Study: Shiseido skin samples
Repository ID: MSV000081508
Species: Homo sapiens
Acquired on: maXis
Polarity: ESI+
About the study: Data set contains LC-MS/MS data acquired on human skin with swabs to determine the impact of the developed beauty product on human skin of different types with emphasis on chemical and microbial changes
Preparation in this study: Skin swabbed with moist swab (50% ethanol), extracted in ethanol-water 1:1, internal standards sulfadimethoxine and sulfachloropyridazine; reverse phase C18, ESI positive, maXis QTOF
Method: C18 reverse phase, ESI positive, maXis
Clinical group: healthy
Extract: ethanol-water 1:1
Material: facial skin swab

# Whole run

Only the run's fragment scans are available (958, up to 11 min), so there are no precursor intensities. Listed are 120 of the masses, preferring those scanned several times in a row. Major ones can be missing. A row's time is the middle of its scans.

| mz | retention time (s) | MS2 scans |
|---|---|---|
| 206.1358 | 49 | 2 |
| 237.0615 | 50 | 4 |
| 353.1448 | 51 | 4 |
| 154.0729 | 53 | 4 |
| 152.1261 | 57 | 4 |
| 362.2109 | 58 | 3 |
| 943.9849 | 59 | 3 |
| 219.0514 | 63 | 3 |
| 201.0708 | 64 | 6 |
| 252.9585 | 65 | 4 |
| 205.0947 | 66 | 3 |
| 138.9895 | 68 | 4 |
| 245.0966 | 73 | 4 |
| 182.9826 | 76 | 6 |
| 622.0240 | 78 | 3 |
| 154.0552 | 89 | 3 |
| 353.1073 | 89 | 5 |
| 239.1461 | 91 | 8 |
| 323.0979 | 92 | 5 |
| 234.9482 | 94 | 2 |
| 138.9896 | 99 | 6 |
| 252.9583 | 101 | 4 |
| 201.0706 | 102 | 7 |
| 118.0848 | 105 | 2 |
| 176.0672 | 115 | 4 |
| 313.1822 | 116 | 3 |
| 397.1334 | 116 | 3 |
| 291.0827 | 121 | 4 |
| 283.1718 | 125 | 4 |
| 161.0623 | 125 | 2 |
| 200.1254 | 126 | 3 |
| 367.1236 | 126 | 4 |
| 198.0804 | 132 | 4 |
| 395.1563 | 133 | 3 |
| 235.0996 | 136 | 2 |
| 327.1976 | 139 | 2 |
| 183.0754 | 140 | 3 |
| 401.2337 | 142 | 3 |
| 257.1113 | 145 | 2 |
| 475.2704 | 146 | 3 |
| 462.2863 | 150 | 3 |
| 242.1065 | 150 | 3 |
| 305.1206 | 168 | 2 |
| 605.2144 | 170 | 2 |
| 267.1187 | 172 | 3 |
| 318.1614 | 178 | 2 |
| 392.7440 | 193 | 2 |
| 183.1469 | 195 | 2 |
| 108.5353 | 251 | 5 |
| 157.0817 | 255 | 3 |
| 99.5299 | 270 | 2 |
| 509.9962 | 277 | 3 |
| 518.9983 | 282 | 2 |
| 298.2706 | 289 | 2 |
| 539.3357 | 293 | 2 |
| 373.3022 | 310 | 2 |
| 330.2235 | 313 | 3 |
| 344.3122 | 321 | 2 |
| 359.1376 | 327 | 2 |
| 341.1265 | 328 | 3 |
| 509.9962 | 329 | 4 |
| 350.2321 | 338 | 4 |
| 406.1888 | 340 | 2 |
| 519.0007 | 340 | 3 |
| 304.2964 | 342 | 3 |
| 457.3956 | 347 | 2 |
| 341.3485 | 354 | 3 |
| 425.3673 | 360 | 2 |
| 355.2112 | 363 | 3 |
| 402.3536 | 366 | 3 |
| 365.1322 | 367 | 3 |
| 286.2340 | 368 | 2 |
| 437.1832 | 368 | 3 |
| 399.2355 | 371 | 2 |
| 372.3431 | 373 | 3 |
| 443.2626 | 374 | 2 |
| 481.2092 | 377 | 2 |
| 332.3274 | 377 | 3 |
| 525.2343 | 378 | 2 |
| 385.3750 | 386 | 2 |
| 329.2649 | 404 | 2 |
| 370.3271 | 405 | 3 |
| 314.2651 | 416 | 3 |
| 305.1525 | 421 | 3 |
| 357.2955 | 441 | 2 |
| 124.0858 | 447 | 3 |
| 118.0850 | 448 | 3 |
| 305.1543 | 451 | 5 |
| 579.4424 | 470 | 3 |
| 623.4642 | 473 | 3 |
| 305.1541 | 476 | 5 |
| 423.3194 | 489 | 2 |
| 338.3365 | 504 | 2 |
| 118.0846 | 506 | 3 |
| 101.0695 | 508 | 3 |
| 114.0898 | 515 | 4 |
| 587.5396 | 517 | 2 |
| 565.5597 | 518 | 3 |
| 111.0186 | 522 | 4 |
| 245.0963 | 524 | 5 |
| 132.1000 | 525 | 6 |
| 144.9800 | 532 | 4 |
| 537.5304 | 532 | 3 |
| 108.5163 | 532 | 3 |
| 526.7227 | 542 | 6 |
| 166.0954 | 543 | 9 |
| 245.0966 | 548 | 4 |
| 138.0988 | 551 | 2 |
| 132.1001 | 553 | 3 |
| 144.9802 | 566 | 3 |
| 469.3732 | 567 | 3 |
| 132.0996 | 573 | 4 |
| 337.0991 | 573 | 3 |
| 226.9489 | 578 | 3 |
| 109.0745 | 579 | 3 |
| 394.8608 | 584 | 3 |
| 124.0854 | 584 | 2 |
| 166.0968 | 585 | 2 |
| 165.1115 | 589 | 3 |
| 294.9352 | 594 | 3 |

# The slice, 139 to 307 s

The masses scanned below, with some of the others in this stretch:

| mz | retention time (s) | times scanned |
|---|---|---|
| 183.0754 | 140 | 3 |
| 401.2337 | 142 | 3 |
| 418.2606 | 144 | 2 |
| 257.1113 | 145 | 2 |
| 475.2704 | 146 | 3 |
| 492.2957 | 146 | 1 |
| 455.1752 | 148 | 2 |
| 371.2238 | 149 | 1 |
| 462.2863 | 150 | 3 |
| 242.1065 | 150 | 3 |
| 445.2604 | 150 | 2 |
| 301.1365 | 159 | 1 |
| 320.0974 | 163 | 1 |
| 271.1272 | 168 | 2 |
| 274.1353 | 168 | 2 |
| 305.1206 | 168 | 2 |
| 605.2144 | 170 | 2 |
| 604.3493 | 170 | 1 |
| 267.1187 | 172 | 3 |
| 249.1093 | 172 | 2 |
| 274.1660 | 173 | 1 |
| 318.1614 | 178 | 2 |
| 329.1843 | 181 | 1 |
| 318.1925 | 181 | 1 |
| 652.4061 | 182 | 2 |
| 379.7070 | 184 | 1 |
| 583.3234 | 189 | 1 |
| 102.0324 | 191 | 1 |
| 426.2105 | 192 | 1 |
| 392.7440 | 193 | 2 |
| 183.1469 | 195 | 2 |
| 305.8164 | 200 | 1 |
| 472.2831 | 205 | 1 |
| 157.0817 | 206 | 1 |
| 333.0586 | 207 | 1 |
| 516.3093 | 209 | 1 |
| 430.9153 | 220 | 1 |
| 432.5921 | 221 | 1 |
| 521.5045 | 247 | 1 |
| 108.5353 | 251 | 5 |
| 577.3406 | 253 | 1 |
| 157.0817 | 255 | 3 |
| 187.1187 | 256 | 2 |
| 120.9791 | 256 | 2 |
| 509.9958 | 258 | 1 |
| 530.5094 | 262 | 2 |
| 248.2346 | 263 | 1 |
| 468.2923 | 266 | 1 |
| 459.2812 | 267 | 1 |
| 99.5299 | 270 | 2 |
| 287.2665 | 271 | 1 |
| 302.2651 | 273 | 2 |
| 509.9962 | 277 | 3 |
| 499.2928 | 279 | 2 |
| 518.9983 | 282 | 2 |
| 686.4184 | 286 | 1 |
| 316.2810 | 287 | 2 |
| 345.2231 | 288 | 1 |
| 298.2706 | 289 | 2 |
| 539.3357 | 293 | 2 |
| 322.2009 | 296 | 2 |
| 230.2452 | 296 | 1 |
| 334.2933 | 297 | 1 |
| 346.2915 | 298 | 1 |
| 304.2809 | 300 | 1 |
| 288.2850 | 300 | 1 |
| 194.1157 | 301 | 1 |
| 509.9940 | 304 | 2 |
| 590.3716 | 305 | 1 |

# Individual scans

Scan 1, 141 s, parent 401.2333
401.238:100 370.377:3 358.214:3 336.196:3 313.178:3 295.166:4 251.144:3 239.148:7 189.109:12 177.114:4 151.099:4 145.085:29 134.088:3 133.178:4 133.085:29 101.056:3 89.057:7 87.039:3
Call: Ion C17H37O10+, likely [M+H]+ of C17H36O10; structure open. This scan alone may not settle the call.
Peak assignments: 401.238 C17H37O10+ (precursor) | 239.148 C10H23O6+ | 177.114 C8H17O4+ | 145.085 C7H13O3+ | 133.085 C6H13O3+

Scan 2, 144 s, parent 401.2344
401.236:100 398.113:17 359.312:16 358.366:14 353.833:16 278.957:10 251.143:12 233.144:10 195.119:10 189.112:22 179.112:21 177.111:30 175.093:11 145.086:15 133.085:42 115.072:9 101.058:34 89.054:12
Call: Ion formula C17H37O10+; adduct and structure open. This scan alone may not settle the call.

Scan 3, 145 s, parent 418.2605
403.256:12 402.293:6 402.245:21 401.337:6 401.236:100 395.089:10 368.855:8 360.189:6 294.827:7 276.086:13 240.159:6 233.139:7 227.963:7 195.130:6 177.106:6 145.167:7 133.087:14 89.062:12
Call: Comes out with scan 1, and the two masses fit one molecule, C17H36O10, as [M+H]+ there and [M+NH4]+ here. The ion is then C17H40NO10+.
Peak assignments: 401.236 C17H37O10+ | 360.189 C13H30NO10+ | 133.087 C6H13O3+

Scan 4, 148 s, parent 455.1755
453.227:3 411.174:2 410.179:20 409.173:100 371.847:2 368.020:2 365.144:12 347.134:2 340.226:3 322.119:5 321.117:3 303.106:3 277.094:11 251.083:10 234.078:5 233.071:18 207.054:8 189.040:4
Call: Likely metal adduct ion.

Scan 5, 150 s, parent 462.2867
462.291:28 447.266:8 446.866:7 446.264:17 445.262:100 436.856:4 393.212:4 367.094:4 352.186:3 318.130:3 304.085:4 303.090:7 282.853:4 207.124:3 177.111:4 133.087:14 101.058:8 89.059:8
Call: Ion formula probably C19H44NO11+. Another ion of the same compound would help confirm this.
Peak assignments: 462.291 C19H44NO11+ (precursor) | 445.262 C19H41O11+ | 133.087 C6H13O3+ | 101.058 C5H9O2+ | 89.059 C4H9O2+

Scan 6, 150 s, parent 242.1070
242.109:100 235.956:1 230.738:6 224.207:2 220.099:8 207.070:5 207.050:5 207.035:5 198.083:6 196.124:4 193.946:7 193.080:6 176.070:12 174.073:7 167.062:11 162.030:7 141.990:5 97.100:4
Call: Precursor loses H2O + NH3 to 207.070.

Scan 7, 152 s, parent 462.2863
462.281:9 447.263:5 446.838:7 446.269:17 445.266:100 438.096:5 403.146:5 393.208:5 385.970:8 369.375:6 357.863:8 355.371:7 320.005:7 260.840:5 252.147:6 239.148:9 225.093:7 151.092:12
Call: Ion C19H44NO11+, likely [M+NH4]+ of C19H40O11; structure open. This scan alone may not settle the call.
Peak assignments: 445.266 C19H41O11+ | 252.147 C10H22NO6+ | 239.148 C10H23O6+ | 225.093 C15H13O2+

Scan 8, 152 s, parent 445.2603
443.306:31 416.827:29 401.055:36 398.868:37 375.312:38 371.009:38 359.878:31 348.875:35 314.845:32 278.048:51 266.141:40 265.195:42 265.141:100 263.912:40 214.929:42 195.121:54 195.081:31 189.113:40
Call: Comes out with scan 7, and the two masses fit one molecule, C19H40O11, as [M+NH4]+ there and [M+H]+ here. The ion is then C19H41O11+.

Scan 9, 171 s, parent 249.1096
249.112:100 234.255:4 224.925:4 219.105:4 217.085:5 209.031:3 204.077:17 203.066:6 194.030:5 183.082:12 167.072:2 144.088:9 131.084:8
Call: Ion formula C14H17O4+; adduct and structure open. This scan alone may not settle the call.
Peak assignments: 249.112 C14H17O4+ (precursor) | 217.085 C13H13O3+ | 183.082 C13H11O+ | 167.072 C9H11O3+ | 131.084 C10H11+

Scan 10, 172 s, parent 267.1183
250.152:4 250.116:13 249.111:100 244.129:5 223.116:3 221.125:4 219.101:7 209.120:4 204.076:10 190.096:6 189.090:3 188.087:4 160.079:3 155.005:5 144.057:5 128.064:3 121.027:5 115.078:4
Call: Tentative formulas, best first: C12H20NaO5+ 0.36; C9H19N2O7+ 0.27.

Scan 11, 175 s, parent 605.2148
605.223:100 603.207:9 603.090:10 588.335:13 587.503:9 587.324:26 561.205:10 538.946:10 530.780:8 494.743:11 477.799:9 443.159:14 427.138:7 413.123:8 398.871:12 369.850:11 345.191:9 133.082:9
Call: Ion formula probably C28H38NaO13+. This scan alone may not settle the call.

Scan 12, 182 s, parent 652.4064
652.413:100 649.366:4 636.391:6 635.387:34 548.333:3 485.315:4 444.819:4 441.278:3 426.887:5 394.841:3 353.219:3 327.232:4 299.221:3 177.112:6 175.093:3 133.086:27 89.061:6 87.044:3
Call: Likely HO-PEG14-OH, OCCOCCOCCOCCOCCOCCOCCOCCOCCOCCOCCOCCOCCOCCO (C28H58O15, [M+NH4]+).
Candidates for C28H58O15 [M+NH4]+, with the chance of each: HO-PEG14-OH, OCCOCCOCCOCCOCCOCCOCCOCCOCCOCCOCCOCCOCCOCCO 85% | none of these 15%
Peak assignments: 652.413 C28H62NO15+ (precursor) | 635.387 C28H59O15+ | 548.333 C23H50NO13+ | 353.219 C16H33O8+ | 327.232 C22H31O2+ | 299.221 C17H31O4+ | 177.112 C8H17O4+ | 133.086 C6H13O3+ | 89.061 C4H9O2+ | 87.044 C4H7O2+

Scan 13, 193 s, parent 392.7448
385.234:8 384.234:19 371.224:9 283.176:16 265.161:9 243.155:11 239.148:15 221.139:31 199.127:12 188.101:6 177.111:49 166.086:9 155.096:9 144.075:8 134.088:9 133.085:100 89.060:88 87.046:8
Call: Fragments with one fitting formula: 144.075 C5H10N3O2+, 89.060 C4H9O2+, 87.046 C4H7O2+.

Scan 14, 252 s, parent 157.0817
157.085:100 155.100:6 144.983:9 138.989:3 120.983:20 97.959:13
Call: Ion formula probably C6H14NaO3+. This scan alone may not settle the call.

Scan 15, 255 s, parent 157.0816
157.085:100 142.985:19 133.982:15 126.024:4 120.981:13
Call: Ion formula probably C6H14NaO3+. This scan alone may not settle the call.

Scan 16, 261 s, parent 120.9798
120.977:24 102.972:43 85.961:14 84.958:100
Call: Reads as calcium adduct ion (CaCH5O4+). This scan alone may not settle the call.

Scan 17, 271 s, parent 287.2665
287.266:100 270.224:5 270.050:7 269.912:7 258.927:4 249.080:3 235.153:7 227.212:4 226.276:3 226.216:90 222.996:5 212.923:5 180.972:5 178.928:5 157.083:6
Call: Ion C16H35N2O2+, likely [M+H]+ of C16H34N2O2; structure open. This scan alone may not settle the call.
Candidates for C16H34N2O2 [M+H]+, with the chance of each: N-[2-(2-hydroxyethylamino)ethyl]dodecanamide, CCCCCCCCCCCC(=O)NCCNCCO 28% | none of these 72%
Peak assignments: 227.212 C13H27N2O+ | 226.216 C14H28NO+

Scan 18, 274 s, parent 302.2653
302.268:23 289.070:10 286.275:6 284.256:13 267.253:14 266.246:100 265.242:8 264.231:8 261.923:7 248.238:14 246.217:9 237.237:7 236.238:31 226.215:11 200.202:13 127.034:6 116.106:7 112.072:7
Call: Ion formula probably C17H36NO3+. This scan alone may not settle the call.
Peak assignments: 302.268 C17H36NO3+ (precursor) | 284.256 C17H34NO2+ | 266.246 C17H32NO+ | 248.238 C17H30N+ | 236.238 C16H30N+ | 226.215 C14H28NO+ | 200.202 C12H26NO+ | 116.106 C6H14NO+

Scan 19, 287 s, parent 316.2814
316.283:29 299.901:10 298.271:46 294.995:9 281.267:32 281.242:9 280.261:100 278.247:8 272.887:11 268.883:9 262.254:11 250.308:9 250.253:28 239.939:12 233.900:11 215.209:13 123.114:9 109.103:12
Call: Ion formula probably C18H38NO3+. This scan alone may not settle the call.
Candidates for C18H37NO3 [M+H]+, with the chance of each: Prosopine, CC(O)CCCCCCCCCCC1CCC(O)C(CO)N1 24% | none of these 76%
Peak assignments: 316.283 C18H38NO3+ (precursor) | 280.261 C18H34NO+ | 262.254 C18H32N+ | 250.253 C17H32N+

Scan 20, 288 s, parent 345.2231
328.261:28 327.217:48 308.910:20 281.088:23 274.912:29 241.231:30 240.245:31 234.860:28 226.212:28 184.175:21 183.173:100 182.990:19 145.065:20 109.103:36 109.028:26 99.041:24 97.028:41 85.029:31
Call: Precursor loses C6H10O5 to 183.173. Fragments with one fitting formula: 109.103 C8H13+.

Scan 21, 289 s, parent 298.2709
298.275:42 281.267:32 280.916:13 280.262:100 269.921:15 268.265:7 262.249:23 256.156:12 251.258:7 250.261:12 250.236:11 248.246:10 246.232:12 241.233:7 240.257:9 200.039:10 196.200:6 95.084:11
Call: Ion formula C18H36NO2+; adduct and structure open. This scan alone may not settle the call.

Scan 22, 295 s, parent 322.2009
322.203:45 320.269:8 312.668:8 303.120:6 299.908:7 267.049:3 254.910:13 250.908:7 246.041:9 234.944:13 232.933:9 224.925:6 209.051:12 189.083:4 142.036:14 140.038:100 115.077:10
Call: Ion formula probably C15H32NO4S+. This scan alone may not settle the call.
Candidates for C15H31NO4S [M+H]+, with the chance of each: 2-[dodecanoyl(methyl)amino]ethanesulfonic acid, CCCCCCCCCCCC(=O)N(C)CCS(=O)(=O)O 47% | none of these 53%
Peak assignments: 322.203 C15H32NO4S+ (precursor) | 140.038 C3H10NO3S+

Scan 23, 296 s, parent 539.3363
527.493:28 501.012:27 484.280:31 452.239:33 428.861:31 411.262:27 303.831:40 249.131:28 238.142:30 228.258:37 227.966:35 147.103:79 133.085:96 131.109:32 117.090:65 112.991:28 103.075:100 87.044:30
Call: Fragments with one fitting formula: 87.044 C4H7O2+.

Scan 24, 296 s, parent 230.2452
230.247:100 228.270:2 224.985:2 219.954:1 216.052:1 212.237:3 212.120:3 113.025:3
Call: Ion formula C14H32NO+; adduct and structure open. This scan alone may not settle the call.

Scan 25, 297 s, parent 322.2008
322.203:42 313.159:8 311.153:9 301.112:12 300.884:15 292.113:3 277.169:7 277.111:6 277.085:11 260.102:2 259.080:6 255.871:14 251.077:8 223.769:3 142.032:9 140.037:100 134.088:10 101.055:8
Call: Ion formula probably C15H32NO4S+. This scan alone may not settle the call.
Candidates for C15H31NO4S [M+H]+, with the chance of each: 2-[dodecanoyl(methyl)amino]ethanesulfonic acid, CCCCCCCCCCCC(=O)N(C)CCS(=O)(=O)O 26% | none of these 74%
Peak assignments: 322.203 C15H32NO4S+ (precursor) | 142.032 C6H8NOS+ | 140.037 C3H10NO3S+

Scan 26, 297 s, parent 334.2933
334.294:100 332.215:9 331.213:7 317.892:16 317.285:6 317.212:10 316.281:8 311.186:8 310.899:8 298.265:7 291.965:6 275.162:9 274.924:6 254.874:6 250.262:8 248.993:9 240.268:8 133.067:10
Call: Ion formula probably C18H40NO4+. This scan alone may not settle the call.

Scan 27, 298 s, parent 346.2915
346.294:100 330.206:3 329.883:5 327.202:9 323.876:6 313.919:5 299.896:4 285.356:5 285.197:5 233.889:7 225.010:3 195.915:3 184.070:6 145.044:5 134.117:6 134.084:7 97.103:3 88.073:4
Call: Fragments with one fitting formula: 134.117 C6H16NO2+, 97.103 C7H13+.

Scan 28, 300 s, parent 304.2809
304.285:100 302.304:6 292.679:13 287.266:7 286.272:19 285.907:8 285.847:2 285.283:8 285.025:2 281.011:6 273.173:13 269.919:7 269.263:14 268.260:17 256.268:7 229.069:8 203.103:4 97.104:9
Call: Precursor loses H2O to 286.272, 2 H2O to 268.260.

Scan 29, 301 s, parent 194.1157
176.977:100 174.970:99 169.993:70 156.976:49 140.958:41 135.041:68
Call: Likely inorganic or metal-containing ion. This scan alone may not settle the call.

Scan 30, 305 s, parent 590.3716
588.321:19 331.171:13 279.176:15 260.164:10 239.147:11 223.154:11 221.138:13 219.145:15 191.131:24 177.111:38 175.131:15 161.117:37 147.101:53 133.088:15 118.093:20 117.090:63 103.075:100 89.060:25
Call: Fragments with one fitting formula: 89.060 C4H9O2+. Tentative formulas, best first: C33H52NO8+ 0.10.

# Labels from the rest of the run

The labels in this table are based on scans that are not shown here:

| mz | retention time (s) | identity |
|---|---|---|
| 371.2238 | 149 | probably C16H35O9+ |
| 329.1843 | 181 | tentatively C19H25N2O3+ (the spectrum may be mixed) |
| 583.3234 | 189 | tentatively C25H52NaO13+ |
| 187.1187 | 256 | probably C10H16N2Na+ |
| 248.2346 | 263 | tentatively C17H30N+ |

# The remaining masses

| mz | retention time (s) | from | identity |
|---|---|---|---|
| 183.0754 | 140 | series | probably an ethoxylated polymer, in a series with steps of C2H4O |
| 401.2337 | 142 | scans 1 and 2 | probably C17H36O10 [M+H]+ |
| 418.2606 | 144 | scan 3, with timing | probably [M+NH4]+ of the molecule that gives 401.2337 (C17H36O10) |
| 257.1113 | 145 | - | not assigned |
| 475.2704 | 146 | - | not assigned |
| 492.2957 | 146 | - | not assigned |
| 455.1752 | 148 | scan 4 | probably a metal adduct ion |
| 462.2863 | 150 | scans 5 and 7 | probably C19H40O11 [M+NH4]+ |
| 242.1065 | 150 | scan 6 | not assigned |
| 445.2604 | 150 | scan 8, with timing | probably [M+H]+ of the molecule that gives 462.2863 (C19H40O11) |
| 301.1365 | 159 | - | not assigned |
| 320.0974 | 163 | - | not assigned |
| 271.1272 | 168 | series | probably an ethoxylated polymer, in a series with steps of C2H4O |
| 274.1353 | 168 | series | probably an ethoxylated polymer, in a series with steps of C2H4O |
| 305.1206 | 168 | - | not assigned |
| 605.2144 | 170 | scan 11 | tentatively C28H38NaO13+ |
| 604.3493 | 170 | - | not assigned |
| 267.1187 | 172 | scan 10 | not assigned |
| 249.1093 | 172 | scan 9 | probably C14H17O4+ |
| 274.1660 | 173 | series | probably an ethoxylated polymer, in a series with steps of C2H4O |
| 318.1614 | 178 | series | probably an ethoxylated polymer, in a series with steps of C2H4O |
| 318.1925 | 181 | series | probably an ethoxylated polymer, in a series with steps of C2H4O |
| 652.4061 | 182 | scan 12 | likely HO-PEG14-OH, C28H58O15 [M+NH4]+, usually a lab contaminant |
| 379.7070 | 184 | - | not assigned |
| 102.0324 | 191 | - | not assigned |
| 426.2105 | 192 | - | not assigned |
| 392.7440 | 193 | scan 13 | not assigned |
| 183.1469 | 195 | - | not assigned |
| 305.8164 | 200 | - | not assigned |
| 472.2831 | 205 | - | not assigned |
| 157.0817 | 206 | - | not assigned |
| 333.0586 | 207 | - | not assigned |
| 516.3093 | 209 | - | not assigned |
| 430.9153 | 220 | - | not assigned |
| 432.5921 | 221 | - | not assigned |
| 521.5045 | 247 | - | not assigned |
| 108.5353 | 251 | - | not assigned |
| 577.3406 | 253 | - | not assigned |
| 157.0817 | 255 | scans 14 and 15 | tentatively C6H14NaO3+ |
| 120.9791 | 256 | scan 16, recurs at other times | probably a calcium adduct ion (perhaps background, or a peak's tail) |
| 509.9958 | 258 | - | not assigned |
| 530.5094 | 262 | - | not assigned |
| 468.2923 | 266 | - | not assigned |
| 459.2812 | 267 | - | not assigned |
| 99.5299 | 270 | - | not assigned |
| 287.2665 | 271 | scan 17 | probably C16H34N2O2 [M+H]+ |
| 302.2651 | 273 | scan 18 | tentatively C17H36NO3+ |
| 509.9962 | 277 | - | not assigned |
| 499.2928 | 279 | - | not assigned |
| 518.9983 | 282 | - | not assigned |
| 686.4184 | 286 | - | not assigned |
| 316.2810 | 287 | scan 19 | tentatively C18H38NO3+ |
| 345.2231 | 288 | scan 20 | not assigned |
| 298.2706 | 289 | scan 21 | probably C18H36NO2+ |
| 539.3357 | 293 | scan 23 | not assigned |
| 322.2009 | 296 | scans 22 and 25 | tentatively C15H32NO4S+ |
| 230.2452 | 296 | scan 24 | probably C14H32NO+ |
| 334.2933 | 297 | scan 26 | tentatively C18H40NO4+ |
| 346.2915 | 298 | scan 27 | not assigned |
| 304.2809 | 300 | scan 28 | not assigned |
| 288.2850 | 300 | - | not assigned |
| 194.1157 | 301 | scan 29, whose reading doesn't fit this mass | not assigned |
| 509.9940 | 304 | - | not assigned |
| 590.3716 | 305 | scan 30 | not assigned |

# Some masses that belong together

- At 142 s, 2 masses probably come from one molecule, C17H36O10: 401.2337 [M+H]+ and 418.2606 [M+NH4]+.
- At 150 s, 2 masses probably come from one molecule, C19H40O11: 462.2863 [M+NH4]+ and 445.2604 [M+H]+.